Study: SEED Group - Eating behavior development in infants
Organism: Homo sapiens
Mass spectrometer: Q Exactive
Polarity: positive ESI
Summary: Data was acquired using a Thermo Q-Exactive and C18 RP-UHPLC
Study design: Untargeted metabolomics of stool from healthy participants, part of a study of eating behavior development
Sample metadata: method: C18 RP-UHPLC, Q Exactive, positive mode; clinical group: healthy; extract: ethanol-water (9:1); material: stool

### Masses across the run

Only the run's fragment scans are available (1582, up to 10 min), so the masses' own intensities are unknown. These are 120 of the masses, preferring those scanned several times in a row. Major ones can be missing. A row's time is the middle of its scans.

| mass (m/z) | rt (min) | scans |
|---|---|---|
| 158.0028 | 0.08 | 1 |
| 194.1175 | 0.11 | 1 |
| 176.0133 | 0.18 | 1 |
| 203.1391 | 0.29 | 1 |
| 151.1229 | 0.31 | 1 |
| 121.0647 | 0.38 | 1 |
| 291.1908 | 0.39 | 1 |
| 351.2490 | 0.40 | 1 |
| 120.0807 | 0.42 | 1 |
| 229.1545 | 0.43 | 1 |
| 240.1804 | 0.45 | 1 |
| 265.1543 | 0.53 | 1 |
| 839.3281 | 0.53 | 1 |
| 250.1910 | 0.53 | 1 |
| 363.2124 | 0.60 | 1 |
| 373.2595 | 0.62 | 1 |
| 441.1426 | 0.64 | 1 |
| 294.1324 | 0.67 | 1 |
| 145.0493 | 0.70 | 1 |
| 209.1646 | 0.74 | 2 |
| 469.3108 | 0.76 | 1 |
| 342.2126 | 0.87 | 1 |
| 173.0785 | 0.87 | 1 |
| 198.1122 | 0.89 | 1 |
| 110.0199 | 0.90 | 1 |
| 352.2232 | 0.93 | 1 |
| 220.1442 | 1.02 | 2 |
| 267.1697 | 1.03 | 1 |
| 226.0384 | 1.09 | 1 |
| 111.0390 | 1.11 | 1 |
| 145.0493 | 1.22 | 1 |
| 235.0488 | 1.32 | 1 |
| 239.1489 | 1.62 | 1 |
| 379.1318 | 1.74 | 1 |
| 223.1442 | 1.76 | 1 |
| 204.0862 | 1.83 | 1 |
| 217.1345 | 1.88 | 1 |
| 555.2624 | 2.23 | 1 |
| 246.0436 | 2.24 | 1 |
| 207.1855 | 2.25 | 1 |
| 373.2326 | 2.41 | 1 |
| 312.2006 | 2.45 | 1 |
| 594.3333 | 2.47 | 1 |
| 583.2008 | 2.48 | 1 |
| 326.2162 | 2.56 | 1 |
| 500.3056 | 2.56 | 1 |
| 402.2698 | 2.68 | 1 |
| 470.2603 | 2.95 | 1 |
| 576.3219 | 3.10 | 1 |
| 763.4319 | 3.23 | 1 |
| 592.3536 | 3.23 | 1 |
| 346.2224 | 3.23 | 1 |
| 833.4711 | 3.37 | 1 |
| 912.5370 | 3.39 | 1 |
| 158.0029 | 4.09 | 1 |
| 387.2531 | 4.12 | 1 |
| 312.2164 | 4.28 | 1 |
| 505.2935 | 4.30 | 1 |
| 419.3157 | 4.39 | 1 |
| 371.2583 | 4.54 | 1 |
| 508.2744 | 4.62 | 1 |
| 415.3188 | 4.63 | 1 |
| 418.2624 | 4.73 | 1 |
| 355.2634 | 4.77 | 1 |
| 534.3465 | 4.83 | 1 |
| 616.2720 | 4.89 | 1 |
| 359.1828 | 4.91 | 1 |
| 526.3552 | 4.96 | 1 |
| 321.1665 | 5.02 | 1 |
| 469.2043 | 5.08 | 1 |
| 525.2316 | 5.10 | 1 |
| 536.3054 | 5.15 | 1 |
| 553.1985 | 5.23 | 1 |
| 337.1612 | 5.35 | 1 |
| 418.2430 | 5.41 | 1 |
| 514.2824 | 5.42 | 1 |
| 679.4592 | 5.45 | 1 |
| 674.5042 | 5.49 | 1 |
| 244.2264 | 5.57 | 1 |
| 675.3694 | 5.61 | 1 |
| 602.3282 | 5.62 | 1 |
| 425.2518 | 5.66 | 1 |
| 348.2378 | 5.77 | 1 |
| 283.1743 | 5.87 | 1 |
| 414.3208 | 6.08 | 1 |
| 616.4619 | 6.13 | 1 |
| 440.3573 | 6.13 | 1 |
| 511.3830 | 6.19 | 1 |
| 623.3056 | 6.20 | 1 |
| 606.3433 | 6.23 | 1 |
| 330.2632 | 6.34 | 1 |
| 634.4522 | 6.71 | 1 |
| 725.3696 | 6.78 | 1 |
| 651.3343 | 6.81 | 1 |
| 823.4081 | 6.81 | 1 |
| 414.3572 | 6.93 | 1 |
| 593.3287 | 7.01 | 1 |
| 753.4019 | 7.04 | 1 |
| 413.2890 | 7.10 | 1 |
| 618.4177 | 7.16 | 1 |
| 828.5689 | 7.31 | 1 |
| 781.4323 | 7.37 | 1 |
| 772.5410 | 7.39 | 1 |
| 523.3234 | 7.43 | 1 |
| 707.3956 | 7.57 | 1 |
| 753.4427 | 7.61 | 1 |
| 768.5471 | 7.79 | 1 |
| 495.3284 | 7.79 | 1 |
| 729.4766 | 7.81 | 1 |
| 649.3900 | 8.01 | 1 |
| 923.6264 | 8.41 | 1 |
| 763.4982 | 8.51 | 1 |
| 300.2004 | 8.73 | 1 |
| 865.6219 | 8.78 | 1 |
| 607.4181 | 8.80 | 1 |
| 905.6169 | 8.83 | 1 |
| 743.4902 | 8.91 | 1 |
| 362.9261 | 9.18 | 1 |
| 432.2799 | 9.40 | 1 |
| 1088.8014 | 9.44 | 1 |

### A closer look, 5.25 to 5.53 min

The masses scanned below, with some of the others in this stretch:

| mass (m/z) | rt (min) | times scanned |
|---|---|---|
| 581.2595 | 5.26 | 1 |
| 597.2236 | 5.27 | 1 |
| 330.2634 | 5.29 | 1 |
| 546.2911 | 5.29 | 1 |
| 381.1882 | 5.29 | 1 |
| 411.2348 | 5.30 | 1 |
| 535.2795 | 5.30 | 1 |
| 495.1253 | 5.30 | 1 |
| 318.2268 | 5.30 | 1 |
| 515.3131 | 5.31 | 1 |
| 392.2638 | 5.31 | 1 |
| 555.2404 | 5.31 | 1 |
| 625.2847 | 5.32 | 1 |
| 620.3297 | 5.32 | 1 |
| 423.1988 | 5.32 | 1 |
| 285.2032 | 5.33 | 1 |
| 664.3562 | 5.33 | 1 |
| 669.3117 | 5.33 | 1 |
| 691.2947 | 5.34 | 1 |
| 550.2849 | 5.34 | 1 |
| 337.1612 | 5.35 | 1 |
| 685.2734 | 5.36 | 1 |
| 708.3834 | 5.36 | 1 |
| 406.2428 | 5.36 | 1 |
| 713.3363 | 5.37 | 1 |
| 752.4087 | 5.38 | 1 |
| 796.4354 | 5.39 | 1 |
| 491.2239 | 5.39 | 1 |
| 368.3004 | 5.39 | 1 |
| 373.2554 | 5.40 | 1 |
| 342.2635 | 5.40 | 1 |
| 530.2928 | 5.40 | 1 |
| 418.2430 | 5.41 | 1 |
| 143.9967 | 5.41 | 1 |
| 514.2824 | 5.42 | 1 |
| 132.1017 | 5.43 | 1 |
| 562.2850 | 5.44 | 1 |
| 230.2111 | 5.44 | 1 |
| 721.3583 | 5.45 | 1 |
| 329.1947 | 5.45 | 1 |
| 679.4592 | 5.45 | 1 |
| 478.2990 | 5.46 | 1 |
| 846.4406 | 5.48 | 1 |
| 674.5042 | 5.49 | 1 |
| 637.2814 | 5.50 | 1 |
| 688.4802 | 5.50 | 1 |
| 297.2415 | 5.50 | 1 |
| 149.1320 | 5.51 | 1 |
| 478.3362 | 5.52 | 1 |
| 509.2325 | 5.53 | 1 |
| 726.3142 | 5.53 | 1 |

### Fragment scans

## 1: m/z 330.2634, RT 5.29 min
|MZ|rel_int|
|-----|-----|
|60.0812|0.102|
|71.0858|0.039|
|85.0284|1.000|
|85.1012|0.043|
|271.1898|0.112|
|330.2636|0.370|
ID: Level 3: CAR 11:0 | C18H35NO4 | [M+H]+.
Peak assignments: m/z 60.0812 C3H10N+; m/z 85.0284 C4H5O2+; m/z 85.1012 C6H13+; m/z 271.1898 C15H27O4+ (loss of C3H9N); m/z 330.2636 C18H36NO4+ (precursor)

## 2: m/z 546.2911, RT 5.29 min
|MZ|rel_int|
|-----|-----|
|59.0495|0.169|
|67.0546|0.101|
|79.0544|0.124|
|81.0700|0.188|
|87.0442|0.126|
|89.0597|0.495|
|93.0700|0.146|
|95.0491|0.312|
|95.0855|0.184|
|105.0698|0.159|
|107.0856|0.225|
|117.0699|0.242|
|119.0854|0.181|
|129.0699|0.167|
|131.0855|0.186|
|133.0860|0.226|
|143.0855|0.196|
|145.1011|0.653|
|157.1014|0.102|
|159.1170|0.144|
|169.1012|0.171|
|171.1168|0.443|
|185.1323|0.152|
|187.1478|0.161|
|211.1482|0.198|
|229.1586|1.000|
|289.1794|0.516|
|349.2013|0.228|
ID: Ion C26H44NO11+, likely [M+NH4]+ of C26H40O11; structure open.
Peak assignments: m/z 59.0495 C3H7O+; m/z 67.0546 C5H7+; m/z 79.0544 C6H7+; m/z 81.0700 C6H9+; m/z 87.0442 C4H7O2+; m/z 89.0597 C4H9O2+; m/z 93.0700 C7H9+; m/z 95.0491 C6H7O+; m/z 95.0855 C7H11+; m/z 105.0698 C8H9+; m/z 107.0856 C8H11+; m/z 117.0699 C9H9+; m/z 119.0854 C9H11+; m/z 129.0699 C10H9+; m/z 131.0855 C10H11+; m/z 143.0855 C11H11+; m/z 145.1011 C11H13+; m/z 157.1014 C12H13+; m/z 159.1170 C12H15+; m/z 169.1012 C13H13+; m/z 171.1168 C13H15+; m/z 185.1323 C14H17+; m/z 187.1478 C14H19+; m/z 211.1482 C16H19+; m/z 229.1586 C16H21O+; m/z 289.1794 C18H25O3+; m/z 349.2013 C20H29O5+

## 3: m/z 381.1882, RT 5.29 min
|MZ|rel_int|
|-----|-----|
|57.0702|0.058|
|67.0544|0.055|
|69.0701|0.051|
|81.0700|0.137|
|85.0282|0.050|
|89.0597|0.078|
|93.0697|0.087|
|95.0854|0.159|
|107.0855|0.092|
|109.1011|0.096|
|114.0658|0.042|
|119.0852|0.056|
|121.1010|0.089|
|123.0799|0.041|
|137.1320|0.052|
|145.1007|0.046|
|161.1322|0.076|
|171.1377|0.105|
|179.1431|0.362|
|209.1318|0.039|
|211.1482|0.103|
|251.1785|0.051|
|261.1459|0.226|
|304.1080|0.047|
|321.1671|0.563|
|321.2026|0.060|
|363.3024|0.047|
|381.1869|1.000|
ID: Ion C18H30NaO7+, likely [M+Na]+ of C18H30O7; structure open.
Peak assignments: m/z 57.0702 C4H9+; m/z 67.0544 C5H7+; m/z 69.0701 C5H9+; m/z 81.0700 C6H9+; m/z 85.0282 C4H5O2+; m/z 89.0597 C4H9O2+; m/z 93.0697 C7H9+; m/z 95.0854 C7H11+; m/z 107.0855 C8H11+; m/z 109.1011 C8H13+; m/z 119.0852 C9H11+; m/z 121.1010 C9H13+; m/z 123.0799 C8H11O+; m/z 137.1320 C10H17+; m/z 145.1007 C11H13+; m/z 161.1322 C12H17+; m/z 171.1377 C10H19O2+; m/z 179.1431 C12H19O+; m/z 209.1318 C16H17+; m/z 211.1482 C16H19+; m/z 261.1459 C14H22NaO3+; m/z 321.1671 C16H26NaO5+ (loss of C2H4O2); m/z 381.1869 C18H30NaO7+ (precursor)

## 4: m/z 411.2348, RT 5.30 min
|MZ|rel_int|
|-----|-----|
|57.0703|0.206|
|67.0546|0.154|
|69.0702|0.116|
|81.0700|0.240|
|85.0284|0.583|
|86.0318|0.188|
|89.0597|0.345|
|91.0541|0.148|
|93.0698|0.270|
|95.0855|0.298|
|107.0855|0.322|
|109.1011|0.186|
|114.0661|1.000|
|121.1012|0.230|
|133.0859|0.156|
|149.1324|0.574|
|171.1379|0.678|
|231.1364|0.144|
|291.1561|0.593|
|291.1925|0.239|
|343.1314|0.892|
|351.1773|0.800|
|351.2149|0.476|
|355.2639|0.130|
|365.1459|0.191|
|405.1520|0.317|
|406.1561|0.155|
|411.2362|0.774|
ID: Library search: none. Formula: undetermined. Mass differences fit C2H4O2 to 351.2149. By mass alone: 149.1324 C11H17+, 121.1012 C9H13+, 114.0661 C4H8N3O+, 109.1011 C8H13+, 107.0855 C8H11+, 95.0855 C7H11+, 93.0698 C7H9+, 91.0541 C7H7+, 89.0597 C4H9O2+, 85.0284 C4H5O2+, 81.0700 C6H9+, 69.0702 C5H9+, 67.0546 C5H7+, 57.0703 C4H9+. Possible markers: 89.0597 (polyethylene glycol unit).

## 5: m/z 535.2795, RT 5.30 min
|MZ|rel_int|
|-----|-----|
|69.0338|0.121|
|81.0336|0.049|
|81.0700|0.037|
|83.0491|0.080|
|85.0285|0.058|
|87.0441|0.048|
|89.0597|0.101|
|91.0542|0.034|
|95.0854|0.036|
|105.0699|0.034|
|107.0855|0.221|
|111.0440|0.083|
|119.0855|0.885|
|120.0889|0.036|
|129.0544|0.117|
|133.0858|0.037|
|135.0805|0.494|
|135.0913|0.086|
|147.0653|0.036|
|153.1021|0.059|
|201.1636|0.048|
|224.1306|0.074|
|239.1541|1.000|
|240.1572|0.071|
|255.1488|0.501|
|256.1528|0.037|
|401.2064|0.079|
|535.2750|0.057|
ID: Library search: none. Formula candidates: C31H39N2O6+, score 0.25. By mass alone: 135.0913 C8H11N2+, 135.0805 C9H11O+, 119.0855 C9H11+, 111.0440 C6H7O2+, 107.0855 C8H11+, 89.0597 C4H9O2+, 85.0285 C4H5O2+, 83.0491 C5H7O+, 69.0338 C4H5O+.

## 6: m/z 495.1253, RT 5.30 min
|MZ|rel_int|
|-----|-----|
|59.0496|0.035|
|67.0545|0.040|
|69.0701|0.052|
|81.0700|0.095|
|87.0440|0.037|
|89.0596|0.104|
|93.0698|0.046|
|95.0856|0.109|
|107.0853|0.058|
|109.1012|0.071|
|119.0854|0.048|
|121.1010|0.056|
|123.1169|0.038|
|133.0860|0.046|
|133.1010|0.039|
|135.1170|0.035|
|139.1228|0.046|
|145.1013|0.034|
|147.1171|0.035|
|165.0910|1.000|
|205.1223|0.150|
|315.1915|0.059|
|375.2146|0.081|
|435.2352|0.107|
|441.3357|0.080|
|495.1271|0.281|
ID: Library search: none. Formula candidates: C21H23N2O12+, score 0.25. By mass alone: 121.1010 C9H13+, 109.1012 C8H13+, 107.0853 C8H11+, 95.0856 C7H11+, 89.0596 C4H9O2+, 81.0700 C6H9+, 69.0701 C5H9+.

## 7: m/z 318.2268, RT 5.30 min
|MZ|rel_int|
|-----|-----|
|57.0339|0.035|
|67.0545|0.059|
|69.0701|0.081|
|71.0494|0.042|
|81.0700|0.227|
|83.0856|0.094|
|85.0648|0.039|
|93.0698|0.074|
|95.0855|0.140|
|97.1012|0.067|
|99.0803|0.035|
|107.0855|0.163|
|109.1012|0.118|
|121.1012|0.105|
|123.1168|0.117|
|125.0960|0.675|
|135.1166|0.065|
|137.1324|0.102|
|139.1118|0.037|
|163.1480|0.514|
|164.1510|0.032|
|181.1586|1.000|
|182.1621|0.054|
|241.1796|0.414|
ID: Ion C16H32NO5+, likely [M+NH4]+ of C16H28O5; structure open.
Peak assignments: m/z 67.0545 C5H7+; m/z 69.0701 C5H9+; m/z 71.0494 C4H7O+; m/z 81.0700 C6H9+; m/z 83.0856 C6H11+; m/z 93.0698 C7H9+; m/z 95.0855 C7H11+; m/z 97.1012 C7H13+; m/z 107.0855 C8H11+; m/z 109.1012 C8H13+; m/z 121.1012 C9H13+; m/z 123.1168 C9H15+; m/z 125.0960 C8H13O+; m/z 135.1166 C10H15+; m/z 137.1324 C10H17+; m/z 163.1480 C12H19+; m/z 181.1586 C12H21O+; m/z 241.1796 C14H25O3+ (loss of C2H7NO2)

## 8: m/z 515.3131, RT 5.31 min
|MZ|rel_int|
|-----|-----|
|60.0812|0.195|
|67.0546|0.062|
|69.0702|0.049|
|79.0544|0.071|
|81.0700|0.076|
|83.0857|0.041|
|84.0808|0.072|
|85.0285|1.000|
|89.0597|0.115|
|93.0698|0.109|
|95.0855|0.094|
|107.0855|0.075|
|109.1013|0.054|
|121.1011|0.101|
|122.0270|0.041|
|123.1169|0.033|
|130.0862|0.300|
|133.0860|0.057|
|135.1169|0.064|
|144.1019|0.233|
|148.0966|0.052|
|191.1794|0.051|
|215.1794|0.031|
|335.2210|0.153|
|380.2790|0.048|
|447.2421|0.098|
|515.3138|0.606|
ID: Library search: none. Formula candidates: C26H47N2O6S+, score 0.17. By mass alone: 148.0966 C6H14NO3+, 144.1019 C7H14NO2+, 135.1169 C10H15+, 130.0862 C6H12NO2+, 121.1011 C9H13+, 109.1013 C8H13+, 107.0855 C8H11+, 95.0855 C7H11+, 93.0698 C7H9+, 89.0597 C4H9O2+, 85.0285 C4H5O2+, 84.0808 C5H10N+, 81.0700 C6H9+, 79.0544 C6H7+, 67.0546 C5H7+, 60.0812 C3H10N+. Possible markers: 85.0285 (the acylcarnitine marker).

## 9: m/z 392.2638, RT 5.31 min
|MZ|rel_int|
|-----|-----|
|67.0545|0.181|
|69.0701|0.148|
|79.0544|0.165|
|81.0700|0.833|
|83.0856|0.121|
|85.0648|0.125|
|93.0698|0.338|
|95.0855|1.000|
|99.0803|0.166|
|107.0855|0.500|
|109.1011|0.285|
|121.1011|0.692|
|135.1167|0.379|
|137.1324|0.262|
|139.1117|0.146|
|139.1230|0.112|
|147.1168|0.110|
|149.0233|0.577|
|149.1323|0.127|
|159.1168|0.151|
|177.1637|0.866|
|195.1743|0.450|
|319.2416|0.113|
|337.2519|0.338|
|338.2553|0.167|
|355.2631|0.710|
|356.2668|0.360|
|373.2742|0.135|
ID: Ion C19H38NO7+, likely [M+NH4]+ of C19H34O7; structure open.
Peak assignments: m/z 67.0545 C5H7+; m/z 69.0701 C5H9+; m/z 79.0544 C6H7+; m/z 81.0700 C6H9+; m/z 83.0856 C6H11+; m/z 85.0648 C5H9O+; m/z 93.0698 C7H9+; m/z 95.0855 C7H11+; m/z 99.0803 C6H11O+; m/z 107.0855 C8H11+; m/z 109.1011 C8H13+; m/z 121.1011 C9H13+; m/z 135.1167 C10H15+; m/z 137.1324 C10H17+; m/z 139.1117 C9H15O+; m/z 147.1168 C11H15+; m/z 149.0233 C8H5O3+; m/z 149.1323 C11H17+; m/z 159.1168 C12H15+; m/z 177.1637 C13H21+; m/z 195.1743 C13H23O+

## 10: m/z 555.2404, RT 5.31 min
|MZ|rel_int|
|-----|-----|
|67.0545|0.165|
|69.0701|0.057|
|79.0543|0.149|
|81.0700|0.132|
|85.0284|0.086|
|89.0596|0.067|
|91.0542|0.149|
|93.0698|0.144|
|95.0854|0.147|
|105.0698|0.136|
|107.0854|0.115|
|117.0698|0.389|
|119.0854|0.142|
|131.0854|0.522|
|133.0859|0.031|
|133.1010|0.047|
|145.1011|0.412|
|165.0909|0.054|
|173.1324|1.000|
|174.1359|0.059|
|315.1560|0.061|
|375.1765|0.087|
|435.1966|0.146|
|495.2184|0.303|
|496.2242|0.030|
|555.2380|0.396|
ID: Ion formula probably C25H40NaO12+. Another ion of the same compound would help confirm this.
Peak assignments: m/z 67.0545 C5H7+; m/z 69.0701 C5H9+; m/z 79.0543 C6H7+; m/z 81.0700 C6H9+; m/z 85.0284 C4H5O2+; m/z 89.0596 C4H9O2+; m/z 91.0542 C7H7+; m/z 93.0698 C7H9+; m/z 95.0854 C7H11+; m/z 105.0698 C8H9+; m/z 107.0854 C8H11+; m/z 117.0698 C9H9+; m/z 119.0854 C9H11+; m/z 131.0854 C10H11+; m/z 145.1011 C11H13+; m/z 165.0909 C10H13O2+; m/z 173.1324 C13H17+; m/z 315.1560 C17H24NaO4+; m/z 375.1765 C19H28NaO6+; m/z 435.1966 C21H32NaO8+; m/z 495.2184 C23H36NaO10+ (loss of C2H4O2); m/z 555.2380 C25H40NaO12+ (precursor)

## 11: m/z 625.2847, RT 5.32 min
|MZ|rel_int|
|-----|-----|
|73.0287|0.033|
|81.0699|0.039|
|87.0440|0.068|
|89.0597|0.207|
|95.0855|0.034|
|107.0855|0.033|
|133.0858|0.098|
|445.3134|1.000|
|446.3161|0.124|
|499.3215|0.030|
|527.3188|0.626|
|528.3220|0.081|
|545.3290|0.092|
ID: Ion C26H50NaO13S+, likely [M+Na]+ of C26H50O13S; structure open. Another ion of the same compound would help confirm this.
Peak assignments: m/z 87.0440 C4H7O2+; m/z 89.0597 C4H9O2+; m/z 445.3134 C22H46NaO7+; m/z 527.3188 C26H48NaO9+ (loss of H2O4S); m/z 545.3290 C26H50NaO10+ (loss of SO3)

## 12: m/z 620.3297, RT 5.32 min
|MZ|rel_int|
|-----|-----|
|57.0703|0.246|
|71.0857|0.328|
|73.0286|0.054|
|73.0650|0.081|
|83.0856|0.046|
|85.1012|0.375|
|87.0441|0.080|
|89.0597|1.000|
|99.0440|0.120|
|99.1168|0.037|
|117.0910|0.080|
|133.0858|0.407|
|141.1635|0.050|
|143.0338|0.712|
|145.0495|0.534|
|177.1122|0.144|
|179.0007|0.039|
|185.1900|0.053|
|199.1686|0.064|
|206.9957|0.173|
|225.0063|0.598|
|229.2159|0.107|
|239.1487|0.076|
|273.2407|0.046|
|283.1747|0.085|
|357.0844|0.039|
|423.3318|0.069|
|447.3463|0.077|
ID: Elutes with scan 11, and the two masses fit one molecule, C26H50O13S, as [M+Na]+ there and [M+NH4]+ here. The ion is then C26H54NO13S+.
Ranked candidates for C26H50O13S [M+NH4]+: CCCCCCCCCCOCCOCCOCCOCCOCCOCCOC(=O)C(CC(=O)O)S(=O)(=O)O (in silico), p=0.06; CCCCCCCCCCOCCOCCOCCOCCOCCOCCOC(=O)CC(C(=O)O)S(=O)(=O)O (in silico), p=0.05; none of these, p=0.89
Peak assignments: m/z 57.0703 C4H9+; m/z 71.0857 C5H11+; m/z 73.0286 C3H5O2+; m/z 73.0650 C4H9O+; m/z 83.0856 C6H11+; m/z 85.1012 C6H13+; m/z 87.0441 C4H7O2+; m/z 89.0597 C4H9O2+; m/z 99.0440 C5H7O2+; m/z 117.0910 C6H13O2+; m/z 141.1635 C10H21+; m/z 143.0338 C6H7O4+; m/z 145.0495 C6H9O4+; m/z 177.1122 C8H17O4+; m/z 185.1900 C12H25O+; m/z 199.1686 C12H23O2+; m/z 206.9957 C6H7O6S+; m/z 225.0063 C6H9O7S+; m/z 229.2159 C14H29O2+; m/z 239.1487 C10H23O6+; m/z 283.1747 C12H27O7+; m/z 423.3318 C22H47O7+

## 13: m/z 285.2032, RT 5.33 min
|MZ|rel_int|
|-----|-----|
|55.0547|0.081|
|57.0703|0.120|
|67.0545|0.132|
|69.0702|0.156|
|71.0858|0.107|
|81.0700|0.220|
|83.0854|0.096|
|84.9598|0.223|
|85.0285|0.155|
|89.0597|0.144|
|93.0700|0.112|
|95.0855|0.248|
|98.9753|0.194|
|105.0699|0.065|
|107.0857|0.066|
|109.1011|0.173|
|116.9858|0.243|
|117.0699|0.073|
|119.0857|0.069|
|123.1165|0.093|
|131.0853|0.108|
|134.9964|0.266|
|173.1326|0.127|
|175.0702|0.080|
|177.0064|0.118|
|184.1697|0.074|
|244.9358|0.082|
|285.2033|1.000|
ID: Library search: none. Formula: undetermined. By mass alone: 89.0597 C4H9O2+, 85.0285 C4H5O2+, 83.0854 C6H11+, 81.0700 C6H9+, 71.0858 C5H11+, 69.0702 C5H9+, 67.0545 C5H7+, 57.0703 C4H9+, 55.0547 C4H7+. Possible markers: 89.0597 (polyethylene glycol unit).

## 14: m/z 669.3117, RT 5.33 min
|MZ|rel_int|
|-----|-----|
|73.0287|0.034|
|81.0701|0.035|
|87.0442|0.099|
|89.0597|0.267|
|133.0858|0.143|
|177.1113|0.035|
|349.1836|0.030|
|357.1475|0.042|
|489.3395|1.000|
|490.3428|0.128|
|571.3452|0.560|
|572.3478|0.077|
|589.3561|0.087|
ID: Ion formula probably C28H54NaO14S+.
Peak assignments: m/z 87.0442 C4H7O2+; m/z 89.0597 C4H9O2+; m/z 571.3452 C28H52NaO10+ (loss of H2O4S); m/z 589.3561 C28H54NaO11+ (loss of SO3)

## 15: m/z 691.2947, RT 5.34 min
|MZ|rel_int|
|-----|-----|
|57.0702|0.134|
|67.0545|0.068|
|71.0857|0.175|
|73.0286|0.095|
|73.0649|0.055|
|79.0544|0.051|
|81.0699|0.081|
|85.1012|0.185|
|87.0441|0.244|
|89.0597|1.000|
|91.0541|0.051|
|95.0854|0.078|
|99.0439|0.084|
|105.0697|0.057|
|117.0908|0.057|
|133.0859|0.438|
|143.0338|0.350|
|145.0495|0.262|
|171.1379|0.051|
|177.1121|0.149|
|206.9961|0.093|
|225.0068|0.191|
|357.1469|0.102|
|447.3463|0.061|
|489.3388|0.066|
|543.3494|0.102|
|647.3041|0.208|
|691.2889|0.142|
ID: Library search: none. Formula candidates: C36H51O9S2+, score 0.34. Mass differences fit CO2 to 647.3041. By mass alone: 105.0697 C8H9+, 95.0854 C7H11+, 91.0541 C7H7+, 89.0597 C4H9O2+, 87.0441 C4H7O2+, 85.1012 C6H13+, 81.0699 C6H9+, 79.0544 C6H7+, 73.0649 C4H9O+, 73.0286 C3H5O2+, 71.0857 C5H11+, 67.0545 C5H7+, 57.0702 C4H9+. Possible markers: 89.0597 (polyethylene glycol unit).

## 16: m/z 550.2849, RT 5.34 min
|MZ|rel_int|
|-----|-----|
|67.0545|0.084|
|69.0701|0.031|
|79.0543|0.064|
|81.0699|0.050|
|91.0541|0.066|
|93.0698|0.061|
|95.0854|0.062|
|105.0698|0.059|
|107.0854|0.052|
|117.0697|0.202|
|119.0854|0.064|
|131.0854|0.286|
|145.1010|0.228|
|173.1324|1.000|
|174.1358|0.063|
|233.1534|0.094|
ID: Ion C25H44NO12+, likely [M+NH4]+ of C25H40O12; structure open.
Peak assignments: m/z 67.0545 C5H7+; m/z 79.0543 C6H7+; m/z 81.0699 C6H9+; m/z 91.0541 C7H7+; m/z 93.0698 C7H9+; m/z 95.0854 C7H11+; m/z 105.0698 C8H9+; m/z 107.0854 C8H11+; m/z 117.0697 C9H9+; m/z 119.0854 C9H11+; m/z 131.0854 C10H11+; m/z 145.1010 C11H13+; m/z 173.1324 C13H17+; m/z 233.1534 C15H21O2+

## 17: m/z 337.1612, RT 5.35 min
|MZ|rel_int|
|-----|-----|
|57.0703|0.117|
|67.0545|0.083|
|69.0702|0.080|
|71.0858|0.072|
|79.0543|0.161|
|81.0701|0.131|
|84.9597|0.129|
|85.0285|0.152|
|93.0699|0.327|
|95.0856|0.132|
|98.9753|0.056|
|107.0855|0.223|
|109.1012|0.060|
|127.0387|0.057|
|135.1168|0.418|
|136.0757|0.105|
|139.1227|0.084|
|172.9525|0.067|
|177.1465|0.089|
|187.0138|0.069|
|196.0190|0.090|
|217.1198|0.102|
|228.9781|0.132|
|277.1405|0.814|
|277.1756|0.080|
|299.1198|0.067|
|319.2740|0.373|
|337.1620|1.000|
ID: Ion formula probably C16H26NaO6+.
Ranked candidates for C16H26O6 [M+Na]+: CC(=O)OCC(C)C1CC(OC(C)=O)C(C)C1COC(C)=O, p=0.10; CCCCCC1OC(=O)CC(=O)CC(OC(C)=O)CCC1O, p=0.03; none of these, p=0.87
Peak assignments: m/z 57.0703 C4H9+; m/z 67.0545 C5H7+; m/z 69.0702 C5H9+; m/z 71.0858 C5H11+; m/z 79.0543 C6H7+; m/z 81.0701 C6H9+; m/z 85.0285 C4H5O2+; m/z 93.0699 C7H9+; m/z 95.0856 C7H11+; m/z 107.0855 C8H11+; m/z 109.1012 C8H13+; m/z 127.0387 C6H7O3+; m/z 135.1168 C10H15+; m/z 217.1198 C12H18NaO2+; m/z 277.1405 C14H22NaO4+ (loss of C2H4O2); m/z 337.1620 C16H26NaO6+ (precursor)

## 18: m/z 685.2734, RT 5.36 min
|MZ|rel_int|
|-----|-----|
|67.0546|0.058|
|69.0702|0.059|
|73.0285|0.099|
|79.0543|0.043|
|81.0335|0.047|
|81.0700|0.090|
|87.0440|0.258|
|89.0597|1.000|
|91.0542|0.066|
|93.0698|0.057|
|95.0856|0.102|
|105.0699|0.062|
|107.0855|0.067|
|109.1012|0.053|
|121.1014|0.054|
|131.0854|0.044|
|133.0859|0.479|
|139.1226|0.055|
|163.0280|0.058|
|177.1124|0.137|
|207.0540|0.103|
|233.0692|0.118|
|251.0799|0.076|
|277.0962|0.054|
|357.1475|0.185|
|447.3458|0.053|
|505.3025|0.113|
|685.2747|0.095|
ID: C36H40F3N2O8+ fits the precursor's mass; [M+H]+ of C36H39F3N2O8. Structure not assigned.
Peak assignments: m/z 67.0546 C5H7+; m/z 69.0702 C5H9+; m/z 73.0285 C3H5O2+; m/z 79.0543 C6H7+; m/z 81.0335 C5H5O+; m/z 81.0700 C6H9+; m/z 87.0440 C4H7O2+; m/z 91.0542 C7H7+; m/z 93.0698 C7H9+; m/z 95.0856 C7H11+; m/z 105.0699 C8H9+; m/z 107.0855 C8H11+; m/z 109.1012 C8H13+; m/z 131.0854 C10H11+; m/z 139.1226 C8H15N2+; m/z 277.0962 C17H13N2O2+; m/z 685.2747 C36H40F3N2O8+ (precursor)

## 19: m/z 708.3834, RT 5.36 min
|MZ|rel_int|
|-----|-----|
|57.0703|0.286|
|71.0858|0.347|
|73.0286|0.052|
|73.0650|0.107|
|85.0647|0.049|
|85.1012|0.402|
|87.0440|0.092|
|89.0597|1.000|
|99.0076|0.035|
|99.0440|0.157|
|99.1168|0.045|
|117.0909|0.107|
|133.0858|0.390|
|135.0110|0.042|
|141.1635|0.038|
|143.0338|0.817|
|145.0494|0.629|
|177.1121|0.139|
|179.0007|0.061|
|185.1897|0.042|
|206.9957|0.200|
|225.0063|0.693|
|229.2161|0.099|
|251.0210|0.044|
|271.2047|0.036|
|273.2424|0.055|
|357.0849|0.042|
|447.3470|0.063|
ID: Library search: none. Formula: undetermined. By mass alone: 117.0909 C6H13O2+, 99.0440 C5H7O2+, 89.0597 C4H9O2+, 87.0440 C4H7O2+, 85.1012 C6H13+, 73.0650 C4H9O+, 73.0286 C3H5O2+, 71.0858 C5H11+, 57.0703 C4H9+. Possible markers: 89.0597 (polyethylene glycol unit).

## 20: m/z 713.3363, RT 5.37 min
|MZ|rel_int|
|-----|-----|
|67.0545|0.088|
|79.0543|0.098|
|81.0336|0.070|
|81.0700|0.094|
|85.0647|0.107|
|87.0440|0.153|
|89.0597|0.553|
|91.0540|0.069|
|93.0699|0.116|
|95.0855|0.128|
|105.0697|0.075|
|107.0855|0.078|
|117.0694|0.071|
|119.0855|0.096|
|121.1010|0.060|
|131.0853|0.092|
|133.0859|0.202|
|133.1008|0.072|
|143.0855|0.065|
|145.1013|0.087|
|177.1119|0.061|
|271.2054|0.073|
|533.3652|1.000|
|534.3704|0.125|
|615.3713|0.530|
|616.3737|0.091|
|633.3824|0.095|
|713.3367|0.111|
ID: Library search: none. Formula: undetermined. By mass alone: 145.1013 C11H13+, 143.0855 C11H11+, 131.0853 C10H11+, 121.1010 C9H13+, 119.0855 C9H11+, 117.0694 C9H9+, 107.0855 C8H11+, 105.0697 C8H9+, 95.0855 C7H11+, 93.0699 C7H9+, 91.0540 C7H7+, 89.0597 C4H9O2+, 87.0440 C4H7O2+, 85.0647 C5H9O+, 81.0700 C6H9+, 81.0336 C5H5O+, 79.0543 C6H7+, 67.0545 C5H7+. Possible markers: 89.0597 (polyethylene glycol unit).

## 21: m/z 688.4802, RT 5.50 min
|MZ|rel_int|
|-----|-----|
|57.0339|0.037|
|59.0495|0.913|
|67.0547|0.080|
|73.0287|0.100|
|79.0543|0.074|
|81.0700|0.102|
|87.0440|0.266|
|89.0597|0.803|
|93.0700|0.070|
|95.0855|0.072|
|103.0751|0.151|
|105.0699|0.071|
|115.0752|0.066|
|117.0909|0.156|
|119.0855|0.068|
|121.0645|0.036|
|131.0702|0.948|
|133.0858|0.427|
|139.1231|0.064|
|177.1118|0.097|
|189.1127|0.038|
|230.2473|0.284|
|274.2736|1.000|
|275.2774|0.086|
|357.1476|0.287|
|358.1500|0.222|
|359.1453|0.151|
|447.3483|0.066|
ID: Ion formula probably C33H70NO13+. This scan alone may not settle the call.
Peak assignments: m/z 59.0495 C3H7O+; m/z 67.0547 C5H7+; m/z 73.0287 C3H5O2+; m/z 79.0543 C6H7+; m/z 81.0700 C6H9+; m/z 87.0440 C4H7O2+; m/z 89.0597 C4H9O2+; m/z 93.0700 C7H9+; m/z 95.0855 C7H11+; m/z 103.0751 C5H11O2+; m/z 105.0699 C8H9+; m/z 115.0752 C6H11O2+; m/z 117.0909 C6H13O2+; m/z 119.0855 C9H11+; m/z 131.0702 C6H11O3+; m/z 177.1118 C8H17O4+; m/z 230.2473 C14H32NO+; m/z 274.2736 C16H36NO2+; m/z 358.1500 C16H24NO8+

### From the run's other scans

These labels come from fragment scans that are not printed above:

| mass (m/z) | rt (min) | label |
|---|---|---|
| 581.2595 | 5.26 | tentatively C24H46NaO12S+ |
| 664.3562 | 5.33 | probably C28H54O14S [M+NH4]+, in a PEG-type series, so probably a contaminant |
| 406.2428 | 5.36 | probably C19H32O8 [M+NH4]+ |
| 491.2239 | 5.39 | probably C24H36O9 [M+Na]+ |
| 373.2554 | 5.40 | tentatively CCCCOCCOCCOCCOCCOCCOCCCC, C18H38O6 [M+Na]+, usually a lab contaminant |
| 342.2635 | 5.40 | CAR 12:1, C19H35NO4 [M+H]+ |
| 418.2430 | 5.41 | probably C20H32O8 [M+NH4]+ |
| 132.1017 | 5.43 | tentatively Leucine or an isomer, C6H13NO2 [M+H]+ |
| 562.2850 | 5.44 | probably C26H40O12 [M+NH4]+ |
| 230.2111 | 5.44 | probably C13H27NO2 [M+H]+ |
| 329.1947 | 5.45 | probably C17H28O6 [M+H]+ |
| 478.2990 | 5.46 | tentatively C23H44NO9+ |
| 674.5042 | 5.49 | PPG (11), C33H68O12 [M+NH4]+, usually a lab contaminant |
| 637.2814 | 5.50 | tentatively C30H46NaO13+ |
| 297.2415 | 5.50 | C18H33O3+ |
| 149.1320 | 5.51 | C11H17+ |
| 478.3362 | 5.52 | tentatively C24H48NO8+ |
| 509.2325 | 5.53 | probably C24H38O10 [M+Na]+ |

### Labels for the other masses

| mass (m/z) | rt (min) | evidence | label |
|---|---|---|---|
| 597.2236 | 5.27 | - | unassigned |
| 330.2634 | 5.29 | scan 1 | CAR 11:0, C18H35NO4 [M+H]+ |
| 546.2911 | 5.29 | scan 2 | probably C26H40O11 [M+NH4]+ |
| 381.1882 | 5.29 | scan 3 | probably C18H30O7 [M+Na]+ |
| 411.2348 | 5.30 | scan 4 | unassigned |
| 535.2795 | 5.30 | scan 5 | unassigned |
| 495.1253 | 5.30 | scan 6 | unassigned |
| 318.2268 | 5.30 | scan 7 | probably C16H28O5 [M+NH4]+ |
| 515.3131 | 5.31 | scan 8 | unassigned |
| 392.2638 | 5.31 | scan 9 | probably C19H34O7 [M+NH4]+ |
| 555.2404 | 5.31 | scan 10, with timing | probably [M+Na]+ of the molecule that gives 550.2849 (C25H40O12) |
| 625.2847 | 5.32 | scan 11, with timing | probably [M+Na]+ of the molecule that gives 620.3297 (C26H50O13S), in a PEG-type series, so probably a contaminant |
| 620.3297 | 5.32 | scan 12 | probably C26H50O13S [M+NH4]+, in a PEG-type series, so probably a contaminant |
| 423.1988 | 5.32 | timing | probably [M+Na]+ of the molecule that gives 418.2430 (C20H32O8) |
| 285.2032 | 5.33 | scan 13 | unassigned |
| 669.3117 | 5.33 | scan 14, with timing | probably [M+Na]+ of the molecule that gives 664.3562 (C28H54O14S), in a PEG-type series, so probably a contaminant |
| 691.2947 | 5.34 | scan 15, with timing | probably [M+2Na-H]+ of the molecule that gives 664.3562 (C28H54O14S), in a PEG-type series, so probably a contaminant |
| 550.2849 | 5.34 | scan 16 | probably C25H40O12 [M+NH4]+ |
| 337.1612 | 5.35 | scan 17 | tentatively C16H26NaO6+ |
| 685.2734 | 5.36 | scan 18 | probably C36H39F3N2O8 [M+H]+ |
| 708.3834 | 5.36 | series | likely an ethoxylated polymer, one of a series 44.026 Da apart in neutral mass |
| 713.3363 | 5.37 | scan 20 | unassigned |
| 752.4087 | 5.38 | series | likely an ethoxylated polymer, one of a series 44.026 Da apart in neutral mass |
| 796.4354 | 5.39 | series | likely an ethoxylated polymer, one of a series 44.026 Da apart in neutral mass |
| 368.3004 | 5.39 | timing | probably [M+NH4]+ of the molecule that gives 373.2554 (tentatively CCCCOCCOCCOCCOCCOCCOCCCC), usually a lab contaminant |
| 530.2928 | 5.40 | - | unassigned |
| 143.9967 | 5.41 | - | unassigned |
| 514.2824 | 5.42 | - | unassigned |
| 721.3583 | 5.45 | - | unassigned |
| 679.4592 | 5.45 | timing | probably [M+Na]+ of the molecule that gives 674.5042 (PPG (11)), usually a lab contaminant |
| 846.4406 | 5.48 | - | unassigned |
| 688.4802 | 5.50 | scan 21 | tentatively C33H70NO13+ |
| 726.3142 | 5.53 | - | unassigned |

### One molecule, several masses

- At 5.32 min, 2 masses probably come from one molecule, C26H50O13S, in a PEG-type series, so probably a contaminant: 620.3297 [M+NH4]+ and 625.2847 [M+Na]+.
- At 5.33 min, 3 masses probably come from one molecule, C28H54O14S, in a PEG-type series, so probably a contaminant: 664.3562 [M+NH4]+, 669.3117 [M+Na]+ and 691.2947 [M+2Na-H]+.
- At 5.34 min, 2 masses probably come from one molecule, C25H40O12: 550.2849 [M+NH4]+ and 555.2404 [M+Na]+.
- At 5.40 min, 2 masses probably come from one molecule, tentatively CCCCOCCOCCOCCOCCOCCOCCCC (C18H38O6), usually a lab contaminant: 373.2554 [M+Na]+ and 368.3004 [M+NH4]+.
- At 5.41 min, 2 masses probably come from one molecule, C20H32O8: 418.2430 [M+NH4]+ and 423.1988 [M+Na]+.
- At 5.49 min, 2 masses probably come from one molecule, PPG (11) (C33H68O12), usually a lab contaminant: 674.5042 [M+NH4]+ and 679.4592 [M+Na]+.